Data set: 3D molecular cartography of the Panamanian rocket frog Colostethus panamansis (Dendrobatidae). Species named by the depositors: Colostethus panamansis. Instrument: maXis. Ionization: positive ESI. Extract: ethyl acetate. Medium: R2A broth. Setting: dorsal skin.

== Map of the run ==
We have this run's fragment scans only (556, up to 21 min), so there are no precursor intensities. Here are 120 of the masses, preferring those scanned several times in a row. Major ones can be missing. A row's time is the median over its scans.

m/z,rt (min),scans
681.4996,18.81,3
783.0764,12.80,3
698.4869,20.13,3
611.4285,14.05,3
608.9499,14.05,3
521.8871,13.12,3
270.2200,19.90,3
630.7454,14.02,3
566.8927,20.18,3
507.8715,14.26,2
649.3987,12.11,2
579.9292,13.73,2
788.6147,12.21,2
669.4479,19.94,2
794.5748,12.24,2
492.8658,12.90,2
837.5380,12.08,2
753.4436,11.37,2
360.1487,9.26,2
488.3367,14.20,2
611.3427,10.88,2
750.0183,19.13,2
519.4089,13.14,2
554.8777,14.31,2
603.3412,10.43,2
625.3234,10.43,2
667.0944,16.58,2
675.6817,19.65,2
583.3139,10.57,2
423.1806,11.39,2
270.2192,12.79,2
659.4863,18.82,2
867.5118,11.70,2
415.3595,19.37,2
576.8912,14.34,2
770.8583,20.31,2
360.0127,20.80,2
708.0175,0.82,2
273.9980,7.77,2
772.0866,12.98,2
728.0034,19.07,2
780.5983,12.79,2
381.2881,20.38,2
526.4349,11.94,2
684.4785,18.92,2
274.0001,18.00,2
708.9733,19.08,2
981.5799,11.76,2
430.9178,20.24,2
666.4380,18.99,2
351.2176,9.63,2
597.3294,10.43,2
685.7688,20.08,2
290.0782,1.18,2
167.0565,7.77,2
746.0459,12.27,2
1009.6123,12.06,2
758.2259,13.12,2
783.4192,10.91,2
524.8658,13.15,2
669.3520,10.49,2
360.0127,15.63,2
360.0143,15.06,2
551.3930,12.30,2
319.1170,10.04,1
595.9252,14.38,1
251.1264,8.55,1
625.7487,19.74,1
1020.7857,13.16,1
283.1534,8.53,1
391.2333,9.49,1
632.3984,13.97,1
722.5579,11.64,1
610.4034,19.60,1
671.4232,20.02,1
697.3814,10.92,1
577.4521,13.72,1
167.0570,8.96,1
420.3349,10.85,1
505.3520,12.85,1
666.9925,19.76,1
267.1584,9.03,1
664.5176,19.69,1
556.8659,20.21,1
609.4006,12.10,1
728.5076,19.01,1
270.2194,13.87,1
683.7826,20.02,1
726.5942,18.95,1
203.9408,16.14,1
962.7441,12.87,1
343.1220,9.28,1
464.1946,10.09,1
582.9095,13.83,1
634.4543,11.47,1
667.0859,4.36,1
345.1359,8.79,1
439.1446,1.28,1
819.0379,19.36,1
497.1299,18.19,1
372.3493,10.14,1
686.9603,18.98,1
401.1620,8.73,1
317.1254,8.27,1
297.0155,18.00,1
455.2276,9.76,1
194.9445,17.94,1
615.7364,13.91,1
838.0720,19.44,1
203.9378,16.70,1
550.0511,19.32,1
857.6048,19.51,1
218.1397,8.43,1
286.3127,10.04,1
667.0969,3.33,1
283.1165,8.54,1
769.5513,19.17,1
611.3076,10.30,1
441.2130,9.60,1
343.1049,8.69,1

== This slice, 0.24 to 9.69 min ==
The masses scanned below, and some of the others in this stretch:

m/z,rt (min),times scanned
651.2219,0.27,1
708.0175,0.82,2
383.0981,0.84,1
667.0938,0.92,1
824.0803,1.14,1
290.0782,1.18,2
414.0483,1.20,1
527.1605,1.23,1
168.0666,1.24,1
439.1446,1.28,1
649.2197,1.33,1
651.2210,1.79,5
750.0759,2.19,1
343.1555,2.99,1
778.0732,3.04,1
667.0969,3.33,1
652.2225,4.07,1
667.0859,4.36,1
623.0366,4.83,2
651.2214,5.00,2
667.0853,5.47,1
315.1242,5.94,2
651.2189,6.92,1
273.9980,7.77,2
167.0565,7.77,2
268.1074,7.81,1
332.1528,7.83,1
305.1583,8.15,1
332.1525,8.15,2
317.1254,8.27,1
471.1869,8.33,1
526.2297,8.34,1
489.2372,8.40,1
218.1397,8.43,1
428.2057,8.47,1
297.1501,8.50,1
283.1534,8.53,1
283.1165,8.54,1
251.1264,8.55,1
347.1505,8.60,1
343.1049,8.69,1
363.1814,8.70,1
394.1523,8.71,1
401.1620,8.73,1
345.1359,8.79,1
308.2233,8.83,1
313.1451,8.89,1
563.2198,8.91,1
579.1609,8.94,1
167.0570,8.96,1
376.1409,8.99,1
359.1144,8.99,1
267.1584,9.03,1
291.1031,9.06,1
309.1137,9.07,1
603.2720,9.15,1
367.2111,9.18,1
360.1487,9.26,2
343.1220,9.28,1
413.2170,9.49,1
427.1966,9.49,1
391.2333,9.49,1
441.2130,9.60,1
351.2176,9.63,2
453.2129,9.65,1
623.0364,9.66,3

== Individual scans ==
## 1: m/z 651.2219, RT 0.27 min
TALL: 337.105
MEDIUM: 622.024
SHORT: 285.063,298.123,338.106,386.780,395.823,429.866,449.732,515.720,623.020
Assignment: Tentative composition C36H36NaO10+.
Annotated peaks:
285.063 = C12H13O8+

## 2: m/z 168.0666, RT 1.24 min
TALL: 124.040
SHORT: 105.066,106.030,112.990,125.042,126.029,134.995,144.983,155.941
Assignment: Formula candidates: C8H10NO3+, score 0.76. If right, neutral C8H9NO3, [M+H]+. Assuming C8H10NO3+: assigned product ions: 124.040 C6H6NO2+, 106.030 C6H4NO+.

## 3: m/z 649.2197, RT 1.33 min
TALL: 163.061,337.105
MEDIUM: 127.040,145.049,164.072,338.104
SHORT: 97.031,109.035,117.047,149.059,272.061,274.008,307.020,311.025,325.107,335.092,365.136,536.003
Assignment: Composition C24H41O20+; not identified further. Class: Organooxygen compounds.
Annotated peaks:
127.040 = C6H7O3+
145.049 = C6H9O4+
149.059 = C9H9O2+
163.061 = C6H11O5+
311.025 = C9H11O12+
325.107 = C19H17O5+
335.092 = C20H15O5+
337.105 = C20H17O5+

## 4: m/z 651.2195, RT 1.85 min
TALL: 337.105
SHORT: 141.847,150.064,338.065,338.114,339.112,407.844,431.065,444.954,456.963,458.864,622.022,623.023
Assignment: Tentative composition C36H36NaO10+.

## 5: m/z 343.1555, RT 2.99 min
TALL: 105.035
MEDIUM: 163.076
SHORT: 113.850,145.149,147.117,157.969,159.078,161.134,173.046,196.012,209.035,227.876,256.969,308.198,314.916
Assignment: Tentatively Di(propylene glycol) dibenzoate, CC(COCC(C)OC(=O)c1ccccc1)OC(=O)c1ccccc1 (C20H22O5, [M+H]+).
Annotated peaks:
105.035 = C7H5O+
147.117 = C11H15+ (C9H8O5 lost)
161.134 = C12H17+ (C8H6O5 lost)
163.076 = C10H11O2+ (C10H12O3 lost)
173.046 = C7H9O5+ (C13H14 lost)
Possible structures for C20H22O5 [M+H]+ (probability):
Di(propylene glycol) dibenzoate, CC(COCC(C)OC(=O)c1ccccc1)OC(=O)c1ccccc1, p=0.57
2-(2-benzoyloxypropoxy)propyl benzoate, CC(COC(=O)c1ccccc1)OCC(C)OC(=O)c1ccccc1, p=0.08
3-(2-benzoyloxypropoxy)propyl benzoate, CC(COCCCOC(=O)c1ccccc1)OC(=O)c1ccccc1, p=0.06
something else, p=0.29

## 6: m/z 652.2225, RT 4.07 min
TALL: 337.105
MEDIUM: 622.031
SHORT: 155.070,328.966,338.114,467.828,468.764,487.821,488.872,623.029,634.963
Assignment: Formula candidates: C30H38NO15+, score 0.17.

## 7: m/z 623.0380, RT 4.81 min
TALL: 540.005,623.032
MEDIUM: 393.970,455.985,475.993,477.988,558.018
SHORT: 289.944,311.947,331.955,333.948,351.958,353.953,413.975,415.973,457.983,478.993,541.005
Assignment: Likely inorganic or metal-containing ion. A better scan would help confirm this.

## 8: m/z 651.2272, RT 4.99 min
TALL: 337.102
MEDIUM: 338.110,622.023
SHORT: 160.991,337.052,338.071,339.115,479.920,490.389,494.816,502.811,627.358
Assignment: Tentatively Diethylene glycol dibenzoate, O=C(OCCOCCOC(=O)c1ccccc1)c1ccccc1 (C18H18O5, [2M+Na]+). This ion alone may not settle the call.

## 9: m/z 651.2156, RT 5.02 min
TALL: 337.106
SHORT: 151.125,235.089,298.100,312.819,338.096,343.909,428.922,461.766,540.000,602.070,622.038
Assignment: Tentatively Diethylene glycol dibenzoate, O=C(OCCOCCOC(=O)c1ccccc1)c1ccccc1 (C18H18O5, [2M+Na]+). This ion alone may not settle the call.

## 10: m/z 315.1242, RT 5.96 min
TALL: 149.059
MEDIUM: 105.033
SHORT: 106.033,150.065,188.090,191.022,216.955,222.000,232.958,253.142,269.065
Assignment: Likely Diethylene glycol dibenzoate, O=C(OCCOCCOC(=O)c1ccccc1)c1ccccc1 or a close isomer (C18H18O5, [M+H]+).
Annotated peaks:
105.033 = C7H5O+
149.059 = C9H9O2+ (C9H10O3 lost)
Possible structures for C18H18O5 [M+H]+ (probability):
Diethylene glycol dibenzoate, O=C(OCCOCCOC(=O)c1ccccc1)c1ccccc1, p=0.47
something else, p=0.53

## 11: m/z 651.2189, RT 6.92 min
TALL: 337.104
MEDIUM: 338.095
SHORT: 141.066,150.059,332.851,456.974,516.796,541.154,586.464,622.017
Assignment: Tentatively Diethylene glycol dibenzoate, O=C(OCCOCCOC(=O)c1ccccc1)c1ccccc1 (C18H18O5, [2M+Na]+). This ion alone may not settle the call.
Annotated peaks:
541.154 = C31H25O9+ (C5H11NaO lost)

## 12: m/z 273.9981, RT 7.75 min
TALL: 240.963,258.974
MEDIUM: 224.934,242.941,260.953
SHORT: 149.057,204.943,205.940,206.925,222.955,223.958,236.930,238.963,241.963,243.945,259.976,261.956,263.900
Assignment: Likely inorganic or metal-containing ion.

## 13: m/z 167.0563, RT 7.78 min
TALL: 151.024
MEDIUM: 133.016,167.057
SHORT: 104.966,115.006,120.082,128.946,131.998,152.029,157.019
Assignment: Formula candidates: C6H7N4O2+, score 0.41.

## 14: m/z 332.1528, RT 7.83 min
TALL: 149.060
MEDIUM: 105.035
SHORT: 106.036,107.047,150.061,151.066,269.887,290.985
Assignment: [M+NH4]+ of C18H18O5, probably Diethylene glycol dibenzoate, O=C(OCCOCCOC(=O)c1ccccc1)c1ccccc1. A better scan would help confirm this.
Annotated peaks:
105.035 = C7H5O+ benzoyl
149.060 = C9H9O2+ (*CCOC(=O)c1ccccc1)
Possible structures for C18H18O5 [M+NH4]+ (probability):
Diethylene glycol dibenzoate, O=C(OCCOCCOC(=O)c1ccccc1)c1ccccc1, p=0.83
something else, p=0.17

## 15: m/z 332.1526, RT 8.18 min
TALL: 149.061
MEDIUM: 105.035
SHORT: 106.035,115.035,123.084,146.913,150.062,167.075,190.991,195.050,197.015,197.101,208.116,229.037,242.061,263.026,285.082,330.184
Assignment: Tentative composition C18H22NO5+. This ion alone may not settle the call.
Annotated peaks:
105.035 = C7H5O+
149.061 = C9H9O2+ (C9H13NO3 lost)

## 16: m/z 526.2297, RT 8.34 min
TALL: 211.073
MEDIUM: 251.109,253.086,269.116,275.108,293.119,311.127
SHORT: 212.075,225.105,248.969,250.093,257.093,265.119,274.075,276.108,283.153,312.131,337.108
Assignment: Ion C25H36NO11+, likely [M+NH4]+ of C25H32O11; structure open.
Annotated peaks:
211.073 = C14H11O2+
250.093 = C9H16NO7+
251.109 = C17H15O2+
253.086 = C16H13O3+
269.116 = C17H17O3+
274.075 = C7H16NO10+
275.108 = C19H15O2+
276.108 = C11H18NO7+
283.153 = C15H23O5+

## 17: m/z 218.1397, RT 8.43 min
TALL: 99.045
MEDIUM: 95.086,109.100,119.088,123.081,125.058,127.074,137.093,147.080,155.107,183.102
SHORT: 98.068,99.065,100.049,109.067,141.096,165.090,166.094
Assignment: Ion C10H20NO4+, likely [M+NH4]+ of C10H16O4; structure open.
Annotated peaks:
95.086 = C7H11+ (C3H9NO4 lost)
99.045 = C5H7O2+ (C5H13NO2 lost)
109.100 = C8H13+ (C2H7NO4 lost)
123.081 = C8H11O+
125.058 = C7H9O2+
127.074 = C7H11O2+ (C3H9NO2 lost)
147.080 = C10H11O+
155.107 = C9H15O2+ (CH5NO2 lost)
165.090 = C10H13O2+ (2 H2O + NH3 lost)
183.102 = C10H15O3+ (H2O + NH3 lost)
Possible structures for C10H16O4 [M+NH4]+ (probability):
6,9-dioxo-decanoic acid, CC(=O)CCC(=O)CCCCC(=O)O, p=0.31
4-acetyl-4-hydroxyoctane-2,7-dione, CC(=O)CCC(O)(CC(C)=O)C(C)=O, p=0.03
something else, p=0.66

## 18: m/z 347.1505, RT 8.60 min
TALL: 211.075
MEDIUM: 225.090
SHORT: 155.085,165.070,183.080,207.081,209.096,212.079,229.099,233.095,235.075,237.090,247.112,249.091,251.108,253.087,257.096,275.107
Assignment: [M+H]+ of C19H22O6; a weak lead is Oc1ccc2cc1-c1cc(ccc1O)CC(O)C(O)CC(O)C(O)C2 or something close to it.
Annotated peaks:
165.070 = C13H9+ (C6H14O6 lost)
183.080 = C13H11O+ (C6H12O5 lost)
209.096 = C15H13O+ (C4H10O5 lost)
211.075 = C14H11O2+ (C5H12O4 lost)
225.090 = C15H13O2+ (C4H10O4 lost)
229.099 = C18H13+
233.095 = C17H13O+
235.075 = C16H11O2+
249.091 = C17H13O2+
251.108 = C17H15O2+
253.087 = C16H13O3+
257.096 = C19H13O+
275.107 = C19H15O2+
Possible structures for C19H22O6 [M+H]+ (probability):
Oc1ccc2cc1-c1cc(ccc1O)CC(O)C(O)CC(O)C(O)C2, p=0.35
Oc1ccc2cc1-c1cc(ccc1O)CC(O)C(O)C(O)CC(O)C2, p=0.11
something else, p=0.54

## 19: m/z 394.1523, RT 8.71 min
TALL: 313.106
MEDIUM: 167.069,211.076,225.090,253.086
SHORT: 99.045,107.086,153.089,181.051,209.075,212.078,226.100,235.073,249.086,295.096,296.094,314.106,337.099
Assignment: No confident match or formula.

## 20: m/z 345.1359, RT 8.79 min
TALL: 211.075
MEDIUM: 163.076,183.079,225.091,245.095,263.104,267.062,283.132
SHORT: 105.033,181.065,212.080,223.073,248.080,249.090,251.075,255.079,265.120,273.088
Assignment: Tentative composition C19H21O6+. The call may need more than this one scan.
Annotated peaks:
105.033 = C7H5O+
163.076 = C10H11O2+ (C9H10O4 lost)
181.065 = C13H9O+ (C6H12O5 lost)
183.079 = C13H11O+ (C6H10O5 lost)
211.075 = C14H11O2+ (C5H10O4 lost)
223.073 = C15H11O2+ (C4H10O4 lost)
225.091 = C15H13O2+ (C4H8O4 lost)
245.095 = C18H13O+
249.090 = C17H13O2+
255.079 = C19H11O+
263.104 = C18H15O2+
265.120 = C18H17O2+ (CH4O4 lost)
267.062 = C16H11O4+
273.088 = C19H13O2+
283.132 = C18H19O3+ (CH2O3 lost)
Possible structures for C19H20O6 [M+H]+ (probability):
carpinontriol B, O=C1CCc2ccc(O)c(c2)-c2cc(ccc2O)CC(O)C(O)C1O, p=0.09
Carpinontriol A, O=C1CC(O)C(O)Cc2ccc(O)c(c2)-c2cc(ccc2O)CC1O, p=0.07
O=C1CC(O)Cc2ccc(O)c(c2)-c2cc(ccc2O)CC(O)C1O, p=0.03
something else, p=0.81

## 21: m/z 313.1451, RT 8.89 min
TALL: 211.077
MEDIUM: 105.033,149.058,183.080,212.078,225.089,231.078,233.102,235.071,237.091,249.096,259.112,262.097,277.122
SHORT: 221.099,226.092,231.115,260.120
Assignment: Ion C19H21O4+, likely [M+H]+ of C19H20O4; structure open.
Annotated peaks:
105.033 = C7H5O+
149.058 = C9H9O2+ (C10H12O2 lost)
183.080 = C13H11O+ (C6H10O3 lost)
211.077 = C14H11O2+ (C5H10O2 lost)
225.089 = C15H13O2+ (C4H8O2 lost)
231.078 = C17H11O+
231.115 = C18H15+
237.091 = C16H13O2+ (C3H8O2 lost)
259.112 = C19H15O+ (3 H2O lost)
277.122 = C19H17O2+ (2 H2O lost)

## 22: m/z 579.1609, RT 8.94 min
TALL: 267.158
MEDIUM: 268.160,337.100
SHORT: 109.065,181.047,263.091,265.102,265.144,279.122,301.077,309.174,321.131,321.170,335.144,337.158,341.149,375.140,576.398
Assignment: Formula candidates: C20H37O15P2+, score 0.10.

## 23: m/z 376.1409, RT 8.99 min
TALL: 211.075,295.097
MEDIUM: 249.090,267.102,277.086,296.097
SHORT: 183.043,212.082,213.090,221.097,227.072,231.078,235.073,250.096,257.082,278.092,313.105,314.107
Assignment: Tentative composition C19H22NO7+.
Annotated peaks:
211.075 = C14H11O2+ (C5H11NO5 lost)
213.090 = C14H13O2+ (C5H9NO5 lost)
221.097 = C16H13O+ (C3H9NO6 lost)
231.078 = C17H11O+
235.073 = C16H11O2+
249.090 = C17H13O2+
257.082 = C15H13O4+ (C4H9NO3 lost)
267.102 = C17H15O3+ (C2H7NO4 lost)
277.086 = C18H13O3+
295.097 = C18H15O4+
313.105 = C18H17O5+ (CH5NO2 lost)

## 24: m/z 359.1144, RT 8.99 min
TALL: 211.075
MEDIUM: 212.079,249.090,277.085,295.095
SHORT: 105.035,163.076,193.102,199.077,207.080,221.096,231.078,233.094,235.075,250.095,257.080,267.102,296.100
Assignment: Ion C19H19O7+, likely [M+H]+ of C19H18O7; structure open.
Annotated peaks:
105.035 = C7H5O+
163.076 = C10H11O2+ (C9H8O5 lost)
193.102 = C15H13+ (C4H6O7 lost)
211.075 = C14H11O2+ (C5H8O5 lost)
221.096 = C16H13O+ (C3H6O6 lost)
231.078 = C17H11O+
235.075 = C16H11O2+ (C3H8O5 lost)
249.090 = C17H13O2+ (C2H6O5 lost)
257.080 = C15H13O4+ (C4H6O3 lost)
267.102 = C17H15O3+ (C2H4O4 lost)
277.085 = C18H13O3+
295.095 = C18H15O4+ (CH2O2 + H2O lost)

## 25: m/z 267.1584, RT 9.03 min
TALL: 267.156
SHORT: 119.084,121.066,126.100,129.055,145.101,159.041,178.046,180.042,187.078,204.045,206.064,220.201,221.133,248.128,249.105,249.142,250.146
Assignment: Tentative composition C15H23O4+. A better scan would help confirm this.

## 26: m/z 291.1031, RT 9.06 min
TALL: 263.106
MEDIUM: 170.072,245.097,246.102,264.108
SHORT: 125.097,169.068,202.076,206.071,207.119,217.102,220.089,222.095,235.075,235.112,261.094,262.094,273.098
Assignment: Tentative composition C19H15O3+.
Annotated peaks:
207.119 = C16H15+ (C3O3 lost)
217.102 = C17H13+ (C2H2O3 lost)
235.075 = C16H11O2+ (C3H4O lost)
235.112 = C17H15O+ (C2O2 lost)
245.097 = C18H13O+ (CH2O2 lost)
261.094 = C18H13O2+ (CH2O lost)
263.106 = C18H15O2+ (CO lost)

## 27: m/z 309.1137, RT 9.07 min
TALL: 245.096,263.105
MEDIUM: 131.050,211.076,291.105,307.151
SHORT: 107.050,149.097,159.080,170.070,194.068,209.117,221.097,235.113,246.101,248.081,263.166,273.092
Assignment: Tentative composition C19H17O4+.
Annotated peaks:
107.050 = C7H7O+
131.050 = C9H7O+ (C10H10O3 lost)
159.080 = C11H11O+ (C8H6O3 lost)
211.076 = C14H11O2+ (C5H6O2 lost)
221.097 = C16H13O+ (C3H4O3 lost)
235.113 = C17H15O+ (C2H2O3 lost)
245.096 = C18H13O+ (CH2O2 + H2O lost)
263.105 = C18H15O2+ (CH2O2 lost)
273.092 = C19H13O2+ (2 H2O lost)
291.105 = C19H15O3+ (H2O lost)

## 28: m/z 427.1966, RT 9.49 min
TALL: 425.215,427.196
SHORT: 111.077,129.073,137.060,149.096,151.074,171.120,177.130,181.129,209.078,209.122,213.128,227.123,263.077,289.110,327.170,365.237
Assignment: Tentative composition C19H32NaO9+. This ion alone may not settle the call.

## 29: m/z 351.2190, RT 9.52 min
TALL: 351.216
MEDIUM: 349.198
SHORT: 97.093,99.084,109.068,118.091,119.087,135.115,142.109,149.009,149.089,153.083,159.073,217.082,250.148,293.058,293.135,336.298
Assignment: No annotation.

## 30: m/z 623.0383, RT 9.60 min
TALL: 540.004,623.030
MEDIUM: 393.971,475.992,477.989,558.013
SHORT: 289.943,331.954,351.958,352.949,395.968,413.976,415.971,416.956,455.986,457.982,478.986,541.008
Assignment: Likely inorganic or metal-containing ion. A better scan would help confirm this.

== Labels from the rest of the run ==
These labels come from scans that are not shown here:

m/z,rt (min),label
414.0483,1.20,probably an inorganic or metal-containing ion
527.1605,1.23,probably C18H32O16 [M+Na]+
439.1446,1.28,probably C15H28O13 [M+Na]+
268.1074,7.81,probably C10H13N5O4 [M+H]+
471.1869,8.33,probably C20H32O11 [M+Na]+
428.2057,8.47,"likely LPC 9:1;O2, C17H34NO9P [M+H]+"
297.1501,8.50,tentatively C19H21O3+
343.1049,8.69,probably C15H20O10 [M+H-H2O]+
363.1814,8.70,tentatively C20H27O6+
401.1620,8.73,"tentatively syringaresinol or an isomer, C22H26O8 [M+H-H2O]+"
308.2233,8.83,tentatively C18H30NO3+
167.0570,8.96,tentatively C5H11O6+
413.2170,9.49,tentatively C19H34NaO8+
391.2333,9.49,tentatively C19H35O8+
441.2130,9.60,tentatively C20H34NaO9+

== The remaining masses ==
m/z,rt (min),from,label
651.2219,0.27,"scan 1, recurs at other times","tentatively C36H36NaO10+ (perhaps background, or a peak's tail)"
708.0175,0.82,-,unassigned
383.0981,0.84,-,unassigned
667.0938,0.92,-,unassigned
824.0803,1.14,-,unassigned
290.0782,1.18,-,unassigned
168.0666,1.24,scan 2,unassigned
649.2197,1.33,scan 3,C24H41O20+
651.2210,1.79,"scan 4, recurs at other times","tentatively C36H36NaO10+ (perhaps background, or a peak's tail)"
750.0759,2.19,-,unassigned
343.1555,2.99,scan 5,"tentatively Di(propylene glycol) dibenzoate, C20H22O5 [M+H]+, usually a lab contaminant"
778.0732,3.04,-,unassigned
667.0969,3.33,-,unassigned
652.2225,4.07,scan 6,unassigned
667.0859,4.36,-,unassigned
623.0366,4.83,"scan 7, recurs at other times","probably an inorganic or metal-containing ion (perhaps background, or a peak's tail)"
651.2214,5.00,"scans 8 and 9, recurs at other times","tentatively Diethylene glycol dibenzoate, C18H18O5 [2M+Na]+, usually a lab contaminant (perhaps background, or a peak's tail)"
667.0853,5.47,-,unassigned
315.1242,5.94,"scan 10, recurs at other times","likely Diethylene glycol dibenzoate or an isomer, C18H18O5 [M+H]+, usually a lab contaminant (perhaps background, or a peak's tail)"
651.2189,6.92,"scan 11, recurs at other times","tentatively Diethylene glycol dibenzoate, C18H18O5 [2M+Na]+, usually a lab contaminant (perhaps background, or a peak's tail)"
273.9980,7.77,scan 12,probably an inorganic or metal-containing ion
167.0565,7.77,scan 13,unassigned
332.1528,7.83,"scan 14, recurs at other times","likely Diethylene glycol dibenzoate, C18H18O5 [M+NH4]+, usually a lab contaminant (perhaps background, or a peak's tail)"
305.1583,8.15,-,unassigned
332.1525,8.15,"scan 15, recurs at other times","tentatively C18H22NO5+ (perhaps background, or a peak's tail)"
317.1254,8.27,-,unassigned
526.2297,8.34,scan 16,probably C25H32O11 [M+NH4]+
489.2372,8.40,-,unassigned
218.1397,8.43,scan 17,probably C10H16O4 [M+NH4]+
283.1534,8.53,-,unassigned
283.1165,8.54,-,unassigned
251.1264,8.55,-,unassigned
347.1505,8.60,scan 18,"tentatively Oc1ccc2cc1-c1cc(ccc1O)CC(O)C(O)CC(O)C(O)C2 or an isomer, C19H22O6 [M+H]+"
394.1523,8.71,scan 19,unassigned
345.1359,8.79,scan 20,tentatively C19H21O6+
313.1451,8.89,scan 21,probably C19H20O4 [M+H]+
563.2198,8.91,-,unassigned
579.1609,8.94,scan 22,unassigned
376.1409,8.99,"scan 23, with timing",probably [M+NH4]+ of the molecule that gives 359.1144 (C19H18O7)
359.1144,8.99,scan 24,probably C19H18O7 [M+H]+
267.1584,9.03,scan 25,tentatively C15H23O4+
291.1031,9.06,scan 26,tentatively C19H15O3+
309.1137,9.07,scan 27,tentatively C19H17O4+
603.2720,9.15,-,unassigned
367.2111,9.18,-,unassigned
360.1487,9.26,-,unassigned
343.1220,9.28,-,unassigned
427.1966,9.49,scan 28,tentatively C19H32NaO9+
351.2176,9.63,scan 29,unassigned
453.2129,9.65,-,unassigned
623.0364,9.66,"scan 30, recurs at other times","probably an inorganic or metal-containing ion (perhaps background, or a peak's tail)"

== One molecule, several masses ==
- At 8.99 min, 2 masses probably come from one molecule, C19H18O7: 359.1144 [M+H]+ and 376.1409 [M+NH4]+.